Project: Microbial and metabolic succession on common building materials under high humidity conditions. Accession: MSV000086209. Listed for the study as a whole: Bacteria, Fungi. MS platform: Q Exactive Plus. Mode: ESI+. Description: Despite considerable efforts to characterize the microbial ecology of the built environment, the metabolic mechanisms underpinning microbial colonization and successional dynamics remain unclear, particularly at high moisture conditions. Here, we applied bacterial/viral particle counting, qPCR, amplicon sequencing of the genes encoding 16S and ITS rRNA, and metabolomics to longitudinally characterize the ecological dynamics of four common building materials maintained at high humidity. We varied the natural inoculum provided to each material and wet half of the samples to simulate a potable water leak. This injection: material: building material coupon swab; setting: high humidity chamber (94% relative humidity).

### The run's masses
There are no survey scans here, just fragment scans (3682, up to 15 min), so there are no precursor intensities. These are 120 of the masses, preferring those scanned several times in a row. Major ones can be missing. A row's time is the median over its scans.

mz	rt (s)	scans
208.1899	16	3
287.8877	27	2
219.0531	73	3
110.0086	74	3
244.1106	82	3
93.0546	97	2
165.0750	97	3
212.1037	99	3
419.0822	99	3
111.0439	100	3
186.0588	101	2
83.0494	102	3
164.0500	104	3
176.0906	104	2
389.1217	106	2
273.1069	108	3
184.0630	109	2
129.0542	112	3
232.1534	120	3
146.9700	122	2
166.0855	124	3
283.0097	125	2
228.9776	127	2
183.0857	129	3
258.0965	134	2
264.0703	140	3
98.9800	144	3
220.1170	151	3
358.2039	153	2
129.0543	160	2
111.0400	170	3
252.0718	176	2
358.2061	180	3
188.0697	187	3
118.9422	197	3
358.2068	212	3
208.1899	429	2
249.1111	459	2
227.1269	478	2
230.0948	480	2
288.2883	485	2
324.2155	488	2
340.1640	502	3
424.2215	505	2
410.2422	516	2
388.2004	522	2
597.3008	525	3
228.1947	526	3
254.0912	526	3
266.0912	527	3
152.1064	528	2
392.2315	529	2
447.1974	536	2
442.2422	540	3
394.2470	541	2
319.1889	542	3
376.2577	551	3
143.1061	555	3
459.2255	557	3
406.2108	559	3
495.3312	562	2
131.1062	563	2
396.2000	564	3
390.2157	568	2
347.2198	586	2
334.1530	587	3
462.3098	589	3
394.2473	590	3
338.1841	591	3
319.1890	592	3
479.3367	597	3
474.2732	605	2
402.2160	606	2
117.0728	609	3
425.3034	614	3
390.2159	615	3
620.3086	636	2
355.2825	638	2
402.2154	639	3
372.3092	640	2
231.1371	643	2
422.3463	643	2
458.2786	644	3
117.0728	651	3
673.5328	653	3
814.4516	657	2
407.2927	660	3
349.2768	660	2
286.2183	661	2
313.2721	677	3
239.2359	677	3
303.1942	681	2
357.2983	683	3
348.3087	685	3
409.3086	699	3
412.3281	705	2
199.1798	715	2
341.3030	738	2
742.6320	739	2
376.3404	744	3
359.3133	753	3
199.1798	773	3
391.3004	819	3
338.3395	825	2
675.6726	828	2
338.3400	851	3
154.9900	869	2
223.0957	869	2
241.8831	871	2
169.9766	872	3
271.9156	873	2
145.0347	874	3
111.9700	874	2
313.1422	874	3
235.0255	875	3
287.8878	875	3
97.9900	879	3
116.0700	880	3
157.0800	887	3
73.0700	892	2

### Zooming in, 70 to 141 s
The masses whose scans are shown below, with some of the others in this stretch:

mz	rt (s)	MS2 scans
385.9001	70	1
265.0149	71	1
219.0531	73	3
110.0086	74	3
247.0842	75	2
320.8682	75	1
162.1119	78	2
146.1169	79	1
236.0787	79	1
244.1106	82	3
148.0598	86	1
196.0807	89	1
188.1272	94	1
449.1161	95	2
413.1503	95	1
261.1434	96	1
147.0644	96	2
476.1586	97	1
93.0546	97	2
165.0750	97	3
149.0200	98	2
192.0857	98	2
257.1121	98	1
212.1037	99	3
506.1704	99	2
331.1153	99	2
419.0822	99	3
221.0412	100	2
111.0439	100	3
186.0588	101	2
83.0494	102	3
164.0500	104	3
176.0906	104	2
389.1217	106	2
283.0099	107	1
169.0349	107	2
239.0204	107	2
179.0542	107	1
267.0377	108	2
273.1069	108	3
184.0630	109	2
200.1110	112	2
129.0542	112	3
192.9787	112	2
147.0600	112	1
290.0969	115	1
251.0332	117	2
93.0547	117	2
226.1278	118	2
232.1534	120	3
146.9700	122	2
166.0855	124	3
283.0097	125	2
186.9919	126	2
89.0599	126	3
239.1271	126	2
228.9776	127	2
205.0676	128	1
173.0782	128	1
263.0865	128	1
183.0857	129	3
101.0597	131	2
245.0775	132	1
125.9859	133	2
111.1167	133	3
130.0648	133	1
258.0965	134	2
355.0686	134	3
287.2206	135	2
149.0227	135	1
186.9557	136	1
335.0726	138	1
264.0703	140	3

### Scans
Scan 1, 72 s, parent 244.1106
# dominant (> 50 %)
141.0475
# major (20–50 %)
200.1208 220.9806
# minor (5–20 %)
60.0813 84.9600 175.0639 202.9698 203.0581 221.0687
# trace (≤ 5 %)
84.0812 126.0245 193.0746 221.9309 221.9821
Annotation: Likely S-methyl-ergothioneine, CSc1ncc(CC(C(=O)[O-])[N+](C)(C)C)[nH]1 (C10H17N3O2S, [M+H]+). (p = 0.75). Class: Carboxylic acids and derivatives.
Ranked candidates for C10H17N3O2S [M+H]+: S-methyl-ergothioneine, CSc1ncc(CC(C(=O)[O-])[N+](C)(C)C)[nH]1 0.75 | something else 0.25
Peak assignments: 200.1208 C9H18N3S+ loss of CO2 | 141.0475 C6H9N2S+ | 84.0812 C5H10N+ | 60.0813 C3H10N+ protonated trimethylamine

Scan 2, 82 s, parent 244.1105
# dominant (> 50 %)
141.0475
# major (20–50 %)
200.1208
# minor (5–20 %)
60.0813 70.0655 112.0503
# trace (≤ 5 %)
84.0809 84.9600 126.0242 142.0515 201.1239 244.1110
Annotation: Likely S-methyl-ergothioneine, CSc1ncc(CC(C(=O)[O-])[N+](C)(C)C)[nH]1 (C10H17N3O2S, [M+H]+). (p = 0.72).
Ranked candidates for C10H17N3O2S [M+H]+: S-methyl-ergothioneine, CSc1ncc(CC(C(=O)[O-])[N+](C)(C)C)[nH]1 0.72 | something else 0.28
Peak assignments: 244.1110 C10H18N3O2S+ precursor | 200.1208 C9H18N3S+ loss of CO2 | 141.0475 C6H9N2S+ | 112.0503 C4H6N3O+ | 70.0655 C4H8N+ | 60.0813 C3H10N+ protonated trimethylamine

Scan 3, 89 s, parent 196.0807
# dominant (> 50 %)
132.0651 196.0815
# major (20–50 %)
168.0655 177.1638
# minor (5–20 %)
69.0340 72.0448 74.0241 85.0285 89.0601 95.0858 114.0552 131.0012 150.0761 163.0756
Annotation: C6H14NO6+; most likely C6H13NO6 as [M+H]+. No structure assigned. (p = 0.77).
Ranked candidates for C6H13NO6 [M+H]+: Glucosaminate, NC(C(=O)O)C(O)C(O)C(O)CO 0.26 | something else 0.74
Peak assignments: 196.0815 C6H14NO6+ precursor | 150.0761 C5H12NO4+ loss of CH2O2 | 132.0651 C5H10NO3+ loss of CH2O2 + H2O | 114.0552 C5H8NO2+ | 89.0601 C4H9O2+ | 85.0285 C4H5O2+ | 74.0241 C2H4NO2+ | 72.0448 C3H6NO+ | 69.0340 C4H5O+

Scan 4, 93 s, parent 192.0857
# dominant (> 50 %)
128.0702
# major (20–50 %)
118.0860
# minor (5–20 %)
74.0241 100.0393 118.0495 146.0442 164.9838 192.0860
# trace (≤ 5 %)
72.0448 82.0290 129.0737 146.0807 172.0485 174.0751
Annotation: C7H14NO5+; most likely C7H13NO5 as [M+H]+. No structure assigned. (p = 0.93).
Peak assignments: 192.0860 C7H14NO5+ precursor | 146.0442 C5H8NO4+ loss of C2H6O | 128.0702 C6H10NO2+ loss of CH2O2 + H2O | 118.0860 C5H12NO2+ loss of C2H2O3 | 118.0495 C4H8NO3+ loss of C3H6O2 | 100.0393 C4H6NO2+ loss of C3H8O3 | 74.0241 C2H4NO2+ | 72.0448 C3H6NO+

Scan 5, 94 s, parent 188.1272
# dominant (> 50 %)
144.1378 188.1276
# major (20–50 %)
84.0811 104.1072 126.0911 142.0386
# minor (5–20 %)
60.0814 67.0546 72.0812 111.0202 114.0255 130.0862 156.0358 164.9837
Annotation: Composition C9H18NO3+; not identified further. (p = 0.95).
Peak assignments: 188.1276 C9H18NO3+ precursor | 144.1378 C8H18NO+ loss of CO2 | 130.0862 C6H12NO2+ loss of C3H6O | 126.0911 C7H12NO+ loss of C2H6O2 | 104.1072 C5H14NO+ loss of C4H4O2 | 84.0811 C5H10N+ | 72.0812 C4H10N+ | 67.0546 C5H7+ | 60.0814 C3H10N+

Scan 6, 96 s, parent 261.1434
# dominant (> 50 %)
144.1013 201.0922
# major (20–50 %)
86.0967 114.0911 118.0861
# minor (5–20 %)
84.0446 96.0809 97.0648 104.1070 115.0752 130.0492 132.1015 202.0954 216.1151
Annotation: C11H21N2O5+; most likely C11H20N2O5 as [M+H]+. No structure assigned. (p = 0.95).
Ranked candidates for C11H20N2O5 [M+H]+: 2-(6-aminohexanoylamino)pentanedioic acid, NCCCCCC(=O)NC(CCC(=O)O)C(=O)O 0.13 | 2-(5-aminohexanoylamino)pentanedioic acid, CC(N)CCCC(=O)NC(CCC(=O)O)C(=O)O 0.04 | something else 0.83
Peak assignments: 144.1013 C7H14NO2+ | 132.1015 C6H14NO2+ | 130.0492 C5H8NO3+ | 118.0861 C5H12NO2+ | 115.0752 C6H11O2+ | 114.0911 C6H12NO+ | 104.1070 C5H14NO+ | 97.0648 C6H9O+ | 96.0809 C6H10N+ | 86.0967 C5H12N+ | 84.0446 C4H6NO+

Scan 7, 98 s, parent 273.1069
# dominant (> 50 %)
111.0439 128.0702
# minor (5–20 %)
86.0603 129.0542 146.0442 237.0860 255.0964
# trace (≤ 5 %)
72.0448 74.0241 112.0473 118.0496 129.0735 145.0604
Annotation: C11H17N2O6+; most likely C11H16N2O6 as [M+H]+. No structure assigned. (p = 0.76).
Peak assignments: 255.0964 C11H15N2O5+ loss of H2O | 237.0860 C11H13N2O4+ loss of 2 H2O | 146.0442 C5H8NO4+ | 129.0542 C6H9O3+ | 128.0702 C6H10NO2+ | 118.0496 C4H8NO3+ | 111.0439 C6H7O2+ | 86.0603 C4H8NO+ | 74.0241 C2H4NO2+

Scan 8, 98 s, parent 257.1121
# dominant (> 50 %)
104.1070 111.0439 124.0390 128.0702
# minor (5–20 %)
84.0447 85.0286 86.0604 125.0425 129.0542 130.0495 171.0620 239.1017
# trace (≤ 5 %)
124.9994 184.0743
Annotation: Composition C11H17N2O5+; not identified further. (p = 0.99). Class: Carboxylic acids and derivatives.
Ranked candidates for C11H16N2O5 [M+H]+: NC(=O)CCC(NCc1ccc(CO)o1)C(=O)O 0.10 | something else 0.90
Peak assignments: 239.1017 C11H15N2O4+ loss of H2O | 130.0495 C5H8NO3+ | 129.0542 C6H9O3+ | 128.0702 C6H10NO2+ | 124.0390 C6H6NO2+ | 111.0439 C6H7O2+ | 104.1070 C5H14NO+ | 86.0604 C4H8NO+ | 85.0286 C4H5O2+ | 84.0447 C4H6NO+

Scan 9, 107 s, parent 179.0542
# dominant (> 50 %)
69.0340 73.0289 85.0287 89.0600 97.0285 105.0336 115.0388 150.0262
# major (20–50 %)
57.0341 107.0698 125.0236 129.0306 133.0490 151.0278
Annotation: C6H11O6+; most likely C6H10O6 as [M+H]+. No structure assigned. (p = 0.95).
Ranked candidates for C6H10O6 [M+H]+: Glucono-1,5-lactone, O=C1OC(CO)C(O)C(O)C1O 0.21 | 2,6-dioxabicyclo[3.2.1]octane-3,4,7,8-tetrol, OC1OC2C(O)OC(C1O)C2O 0.19 | 2,3,3a,5,6,6a-hexahydrofuro[3,2-b]furan-2,3,5,6-tetrol, OC1OC2C(O)C(O)OC2C1O 0.08 | something else 0.52
Peak assignments: 133.0490 C5H9O4+ loss of CH2O2 | 125.0236 C6H5O3+ loss of 3 H2O | 115.0388 C5H7O3+ loss of CH2O2 + H2O | 107.0698 C4H11O3+ loss of C2O3 | 97.0285 C5H5O2+ | 89.0600 C4H9O2+ loss of C2H2O4 | 85.0287 C4H5O2+ loss of C2H6O4 | 73.0289 C3H5O2+ | 69.0340 C4H5O+ | 57.0341 C3H5O+

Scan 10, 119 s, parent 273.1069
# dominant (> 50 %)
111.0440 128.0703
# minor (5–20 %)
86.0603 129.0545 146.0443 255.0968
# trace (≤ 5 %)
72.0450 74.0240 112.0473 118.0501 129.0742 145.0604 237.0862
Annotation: C11H17N2O6+; most likely C11H16N2O6 as [M+H]+. No structure assigned. (p = 0.76).
Peak assignments: 255.0968 C11H15N2O5+ loss of H2O | 237.0862 C11H13N2O4+ loss of 2 H2O | 146.0443 C5H8NO4+ | 129.0545 C6H9O3+ | 128.0703 C6H10NO2+ | 111.0440 C6H7O2+ | 86.0603 C4H8NO+ | 74.0240 C2H4NO2+

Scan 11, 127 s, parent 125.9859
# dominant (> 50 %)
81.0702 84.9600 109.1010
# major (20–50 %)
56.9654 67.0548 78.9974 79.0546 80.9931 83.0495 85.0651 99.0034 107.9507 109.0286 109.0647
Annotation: No annotation.

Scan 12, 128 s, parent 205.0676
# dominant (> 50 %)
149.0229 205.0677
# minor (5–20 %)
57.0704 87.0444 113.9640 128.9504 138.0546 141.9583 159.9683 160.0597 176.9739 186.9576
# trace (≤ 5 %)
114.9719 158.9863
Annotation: Best ion formula, uncertain: C6H14NaO6+. A better scan would help confirm this. Some main peaks are unassigned, so the spectrum may be mixed.

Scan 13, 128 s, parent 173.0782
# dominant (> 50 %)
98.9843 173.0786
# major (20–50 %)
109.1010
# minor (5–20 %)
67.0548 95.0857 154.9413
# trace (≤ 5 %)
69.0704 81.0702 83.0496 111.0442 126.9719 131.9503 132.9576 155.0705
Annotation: Best ion formula, uncertain: C6H14NaO4+. A better scan would help confirm this. Some main peaks are unassigned, so the spectrum may be mixed.

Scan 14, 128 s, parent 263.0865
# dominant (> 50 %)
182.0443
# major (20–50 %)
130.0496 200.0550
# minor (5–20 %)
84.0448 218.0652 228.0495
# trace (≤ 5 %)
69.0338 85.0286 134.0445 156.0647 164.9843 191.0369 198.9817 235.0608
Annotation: Likely NC(=O)CCC(NC(CC(=O)O)C(=O)O)C(=O)O (C9H14N2O7, [M+H]+). (p = 0.80).
Ranked candidates for C9H14N2O7 [M+H]+: NC(=O)CCC(NC(CC(=O)O)C(=O)O)C(=O)O 0.80 | something else 0.20
Peak assignments: 228.0495 C9H10NO6+ loss of H2O + NH3 | 218.0652 C8H12NO6+ loss of CH3NO | 200.0550 C8H10NO5+ loss of CH5NO2 | 182.0443 C8H8NO4+ | 130.0496 C5H8NO3+ | 84.0448 C4H6NO+ | 69.0338 C4H5O+

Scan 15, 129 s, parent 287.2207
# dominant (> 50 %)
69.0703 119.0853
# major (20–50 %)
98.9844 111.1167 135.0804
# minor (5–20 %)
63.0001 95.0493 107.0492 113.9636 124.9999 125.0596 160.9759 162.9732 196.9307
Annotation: Likely 2,2,4-Trimethyl-1,3-pentadienol diisobutyrate, CC(C)C(=O)OCC(C)(C)C(OC(=O)C(C)C)C(C)C (C16H30O4, [M+H]+). (p = 0.79).
Ranked candidates for C16H30O4 [M+H]+: 2,2,4-Trimethyl-1,3-pentadienol diisobutyrate, CC(C)C(=O)OCC(C)(C)C(OC(=O)C(C)C)C(C)C 0.79 | something else 0.21
Peak assignments: 135.0804 C9H11O+ | 125.0596 C7H9O2+ | 119.0853 C9H11+ | 111.1167 C8H15+ | 107.0492 C7H7O+ | 95.0493 C6H7O+ | 69.0703 C5H9+

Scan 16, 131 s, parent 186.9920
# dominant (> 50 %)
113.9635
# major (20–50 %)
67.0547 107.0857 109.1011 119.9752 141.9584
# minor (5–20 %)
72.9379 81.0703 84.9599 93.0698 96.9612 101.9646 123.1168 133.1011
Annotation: Reads as inorganic or metal-containing ion. (p = 0.80)

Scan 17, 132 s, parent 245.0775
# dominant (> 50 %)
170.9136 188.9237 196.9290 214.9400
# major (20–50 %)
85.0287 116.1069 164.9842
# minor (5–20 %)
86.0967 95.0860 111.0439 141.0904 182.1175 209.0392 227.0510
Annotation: Small ions: 111.0439 C6H7O2+, 95.0860 C7H11+, 86.0967 C5H12N+, 85.0287 C4H5O2+. Commonly read as 86.0967 (leucine or isoleucine immonium), though other structures fit.

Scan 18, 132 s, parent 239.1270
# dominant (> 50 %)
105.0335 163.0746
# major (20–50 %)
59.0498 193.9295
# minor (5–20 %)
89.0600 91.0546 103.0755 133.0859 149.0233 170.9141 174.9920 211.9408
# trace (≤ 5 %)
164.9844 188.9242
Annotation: C13H19O4+; most likely C13H18O4 as [M+H]+. No structure assigned. (p = 0.95).
Ranked candidates for C13H18O4 [M+H]+: 2-[2-(2-methoxyethoxy)ethoxy]-1-phenylethanone, COCCOCCOCC(=O)c1ccccc1 0.14 | 1-(2-hydroxypropoxy)propan-2-yl benzoate, CC(O)COCC(C)OC(=O)c1ccccc1 0.09 | something else 0.77
Peak assignments: 163.0746 C10H11O2+ loss of C3H8O2 | 133.0859 C6H13O3+ | 105.0335 C7H5O+ | 103.0755 C5H11O2+ | 91.0546 C7H7+ | 89.0600 C4H9O2+ | 59.0498 C3H7O+

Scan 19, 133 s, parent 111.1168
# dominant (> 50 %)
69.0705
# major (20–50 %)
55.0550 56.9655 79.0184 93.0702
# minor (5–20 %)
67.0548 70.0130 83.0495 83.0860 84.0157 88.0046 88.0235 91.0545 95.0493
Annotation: Composition C8H15+; not identified further. A better scan would help confirm this.

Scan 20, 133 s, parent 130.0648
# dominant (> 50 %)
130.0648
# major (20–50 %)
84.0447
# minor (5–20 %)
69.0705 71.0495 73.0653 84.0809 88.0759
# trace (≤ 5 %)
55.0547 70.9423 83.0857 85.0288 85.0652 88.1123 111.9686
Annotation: Small ions: 85.0652 C5H9O+, 85.0288 C4H5O2+, 73.0653 C4H9O+, 69.0705 C5H9+, 55.0547 C4H7+.

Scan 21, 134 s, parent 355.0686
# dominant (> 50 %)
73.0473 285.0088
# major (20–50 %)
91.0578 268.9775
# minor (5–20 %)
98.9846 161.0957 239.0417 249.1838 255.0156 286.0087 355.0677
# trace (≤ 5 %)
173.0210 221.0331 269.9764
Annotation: Reads as siloxane background ion. (p = 0.95)

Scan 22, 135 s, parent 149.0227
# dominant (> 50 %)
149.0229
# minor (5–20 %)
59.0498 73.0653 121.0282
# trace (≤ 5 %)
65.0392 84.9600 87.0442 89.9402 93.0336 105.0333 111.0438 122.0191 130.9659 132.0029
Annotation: Composition C8H5O3+; not identified further. A better scan would help confirm this.

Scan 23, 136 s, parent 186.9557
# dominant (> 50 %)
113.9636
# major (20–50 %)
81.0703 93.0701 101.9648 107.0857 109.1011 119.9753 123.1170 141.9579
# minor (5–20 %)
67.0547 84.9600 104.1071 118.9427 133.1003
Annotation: Reads as inorganic or metal-containing ion. (p = 0.80)

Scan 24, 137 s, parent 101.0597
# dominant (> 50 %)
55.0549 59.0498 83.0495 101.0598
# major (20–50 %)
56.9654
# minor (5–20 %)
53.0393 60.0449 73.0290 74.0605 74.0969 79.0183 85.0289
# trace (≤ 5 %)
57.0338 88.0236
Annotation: Composition C5H9O2+; not identified further. Possibly formed in the source. (p = 1.00).
Peak assignments: 101.0598 C5H9O2+ precursor | 85.0289 C4H5O2+ loss of CH4 | 83.0495 C5H7O+ loss of H2O | 73.0290 C3H5O2+ loss of C2H4 | 59.0498 C3H7O+ loss of C2H2O | 57.0338 C3H5O+ loss of C2H4O | 55.0549 C4H7+ loss of CH2O2 | 53.0393 C4H5+ loss of CH4O2

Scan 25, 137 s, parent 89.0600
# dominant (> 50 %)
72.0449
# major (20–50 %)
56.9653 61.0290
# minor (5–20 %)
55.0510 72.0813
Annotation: Precursor loses C2H4 to 61.0290.

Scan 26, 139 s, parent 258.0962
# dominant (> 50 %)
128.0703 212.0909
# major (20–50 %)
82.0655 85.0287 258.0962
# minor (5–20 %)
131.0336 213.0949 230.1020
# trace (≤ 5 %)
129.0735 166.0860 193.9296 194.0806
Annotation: C11H16NO6+; most likely C11H15NO6 as [M+H]+. No structure assigned. (p = 0.76).
Ranked candidates for C11H15NO6 [M+H]+: 2-(2,7-dioxoazepan-1-yl)pentanedioic acid, O=C(O)CCC(C(=O)O)N1C(=O)CCCCC1=O 0.44 | 2-(4-methyl-2,6-dioxopiperidin-1-yl)pentanedioic acid, CC1CC(=O)N(C(CCC(=O)O)C(=O)O)C(=O)C1 0.08 | something else 0.48
Peak assignments: 258.0962 C11H16NO6+ precursor | 230.1020 C10H16NO5+ loss of CO | 212.0909 C10H14NO4+ loss of CH2O2 | 131.0336 C5H7O4+ | 128.0703 C6H10NO2+ | 85.0287 C4H5O2+ | 82.0655 C5H8N+

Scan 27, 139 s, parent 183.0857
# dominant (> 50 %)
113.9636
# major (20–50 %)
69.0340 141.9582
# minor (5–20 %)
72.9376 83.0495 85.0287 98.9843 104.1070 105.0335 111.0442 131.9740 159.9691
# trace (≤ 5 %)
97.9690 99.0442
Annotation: Composition C6H15O6+; not identified further. Some main peaks are unassigned, so the spectrum may be mixed.

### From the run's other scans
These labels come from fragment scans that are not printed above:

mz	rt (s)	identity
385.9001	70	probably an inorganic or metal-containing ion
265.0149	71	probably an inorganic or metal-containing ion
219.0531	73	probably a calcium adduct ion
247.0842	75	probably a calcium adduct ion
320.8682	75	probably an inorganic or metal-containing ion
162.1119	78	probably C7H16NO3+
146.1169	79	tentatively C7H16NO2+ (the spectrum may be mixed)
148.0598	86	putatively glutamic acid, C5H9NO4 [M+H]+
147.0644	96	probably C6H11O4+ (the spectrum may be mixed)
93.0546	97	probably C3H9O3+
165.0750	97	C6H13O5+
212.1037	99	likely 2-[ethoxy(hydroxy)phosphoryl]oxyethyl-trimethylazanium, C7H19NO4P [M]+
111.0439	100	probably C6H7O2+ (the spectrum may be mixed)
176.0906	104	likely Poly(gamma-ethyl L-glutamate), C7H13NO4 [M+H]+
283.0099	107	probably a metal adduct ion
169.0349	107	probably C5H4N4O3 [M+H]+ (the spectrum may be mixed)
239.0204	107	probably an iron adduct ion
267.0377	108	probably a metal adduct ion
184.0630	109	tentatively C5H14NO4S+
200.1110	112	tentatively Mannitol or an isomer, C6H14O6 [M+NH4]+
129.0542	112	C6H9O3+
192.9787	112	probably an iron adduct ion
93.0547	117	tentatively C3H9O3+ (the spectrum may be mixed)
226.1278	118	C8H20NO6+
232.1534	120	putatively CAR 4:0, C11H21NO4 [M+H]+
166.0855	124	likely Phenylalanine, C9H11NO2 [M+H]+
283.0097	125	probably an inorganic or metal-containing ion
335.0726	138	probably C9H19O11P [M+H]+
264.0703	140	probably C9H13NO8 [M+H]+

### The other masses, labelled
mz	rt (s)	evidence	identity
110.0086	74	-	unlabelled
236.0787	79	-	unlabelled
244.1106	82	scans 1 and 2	likely S-methyl-ergothioneine, C10H17N3O2S [M+H]+
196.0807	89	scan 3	probably C6H13NO6 [M+H]+
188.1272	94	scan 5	C9H18NO3+
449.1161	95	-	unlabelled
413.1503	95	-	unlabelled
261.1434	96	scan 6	probably C11H20N2O5 [M+H]+
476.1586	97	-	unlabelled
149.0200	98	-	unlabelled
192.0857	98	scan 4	probably C7H13NO5 [M+H]+
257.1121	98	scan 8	C11H17N2O5+
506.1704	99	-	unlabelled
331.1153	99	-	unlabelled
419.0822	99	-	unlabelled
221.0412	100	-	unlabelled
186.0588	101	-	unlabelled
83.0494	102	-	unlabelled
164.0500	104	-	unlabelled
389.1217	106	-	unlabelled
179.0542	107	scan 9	probably C6H10O6 [M+H]+
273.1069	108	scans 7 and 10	probably C11H16N2O6 [M+H]+
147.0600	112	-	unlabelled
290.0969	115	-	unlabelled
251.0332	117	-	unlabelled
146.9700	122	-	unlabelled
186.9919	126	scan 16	probably an inorganic or metal-containing ion
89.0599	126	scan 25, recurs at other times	unlabelled (perhaps background, or a peak's tail)
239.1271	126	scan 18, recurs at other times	probably C13H18O4 [M+H]+ (perhaps background, or a peak's tail)
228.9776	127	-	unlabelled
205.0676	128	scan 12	tentatively C6H14NaO6+ (the spectrum may be mixed)
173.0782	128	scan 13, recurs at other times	tentatively C6H14NaO4+ (the spectrum may be mixed) (perhaps background, or a peak's tail)
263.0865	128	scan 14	likely NC(=O)CCC(NC(CC(=O)O)C(=O)O)C(=O)O, C9H14N2O7 [M+H]+
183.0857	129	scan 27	probably C6H15O6+ (the spectrum may be mixed)
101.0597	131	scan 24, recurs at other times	C5H9O2+ (perhaps background, or a peak's tail)
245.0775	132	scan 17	unlabelled
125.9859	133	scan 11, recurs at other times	unlabelled (perhaps background, or a peak's tail)
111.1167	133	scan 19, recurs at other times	probably C8H15+ (perhaps background, or a peak's tail)
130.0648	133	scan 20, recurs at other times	unlabelled (perhaps background, or a peak's tail)
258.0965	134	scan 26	probably C11H15NO6 [M+H]+
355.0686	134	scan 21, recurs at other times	probably a siloxane background ion (perhaps background, or a peak's tail)
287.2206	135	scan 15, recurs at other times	likely 2,2,4-Trimethyl-1,3-pentadienol diisobutyrate, C16H30O4 [M+H]+, usually a lab contaminant (perhaps background, or a peak's tail)
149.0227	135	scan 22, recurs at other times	probably C8H5O3+ (perhaps background, or a peak's tail)
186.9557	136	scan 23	probably an inorganic or metal-containing ion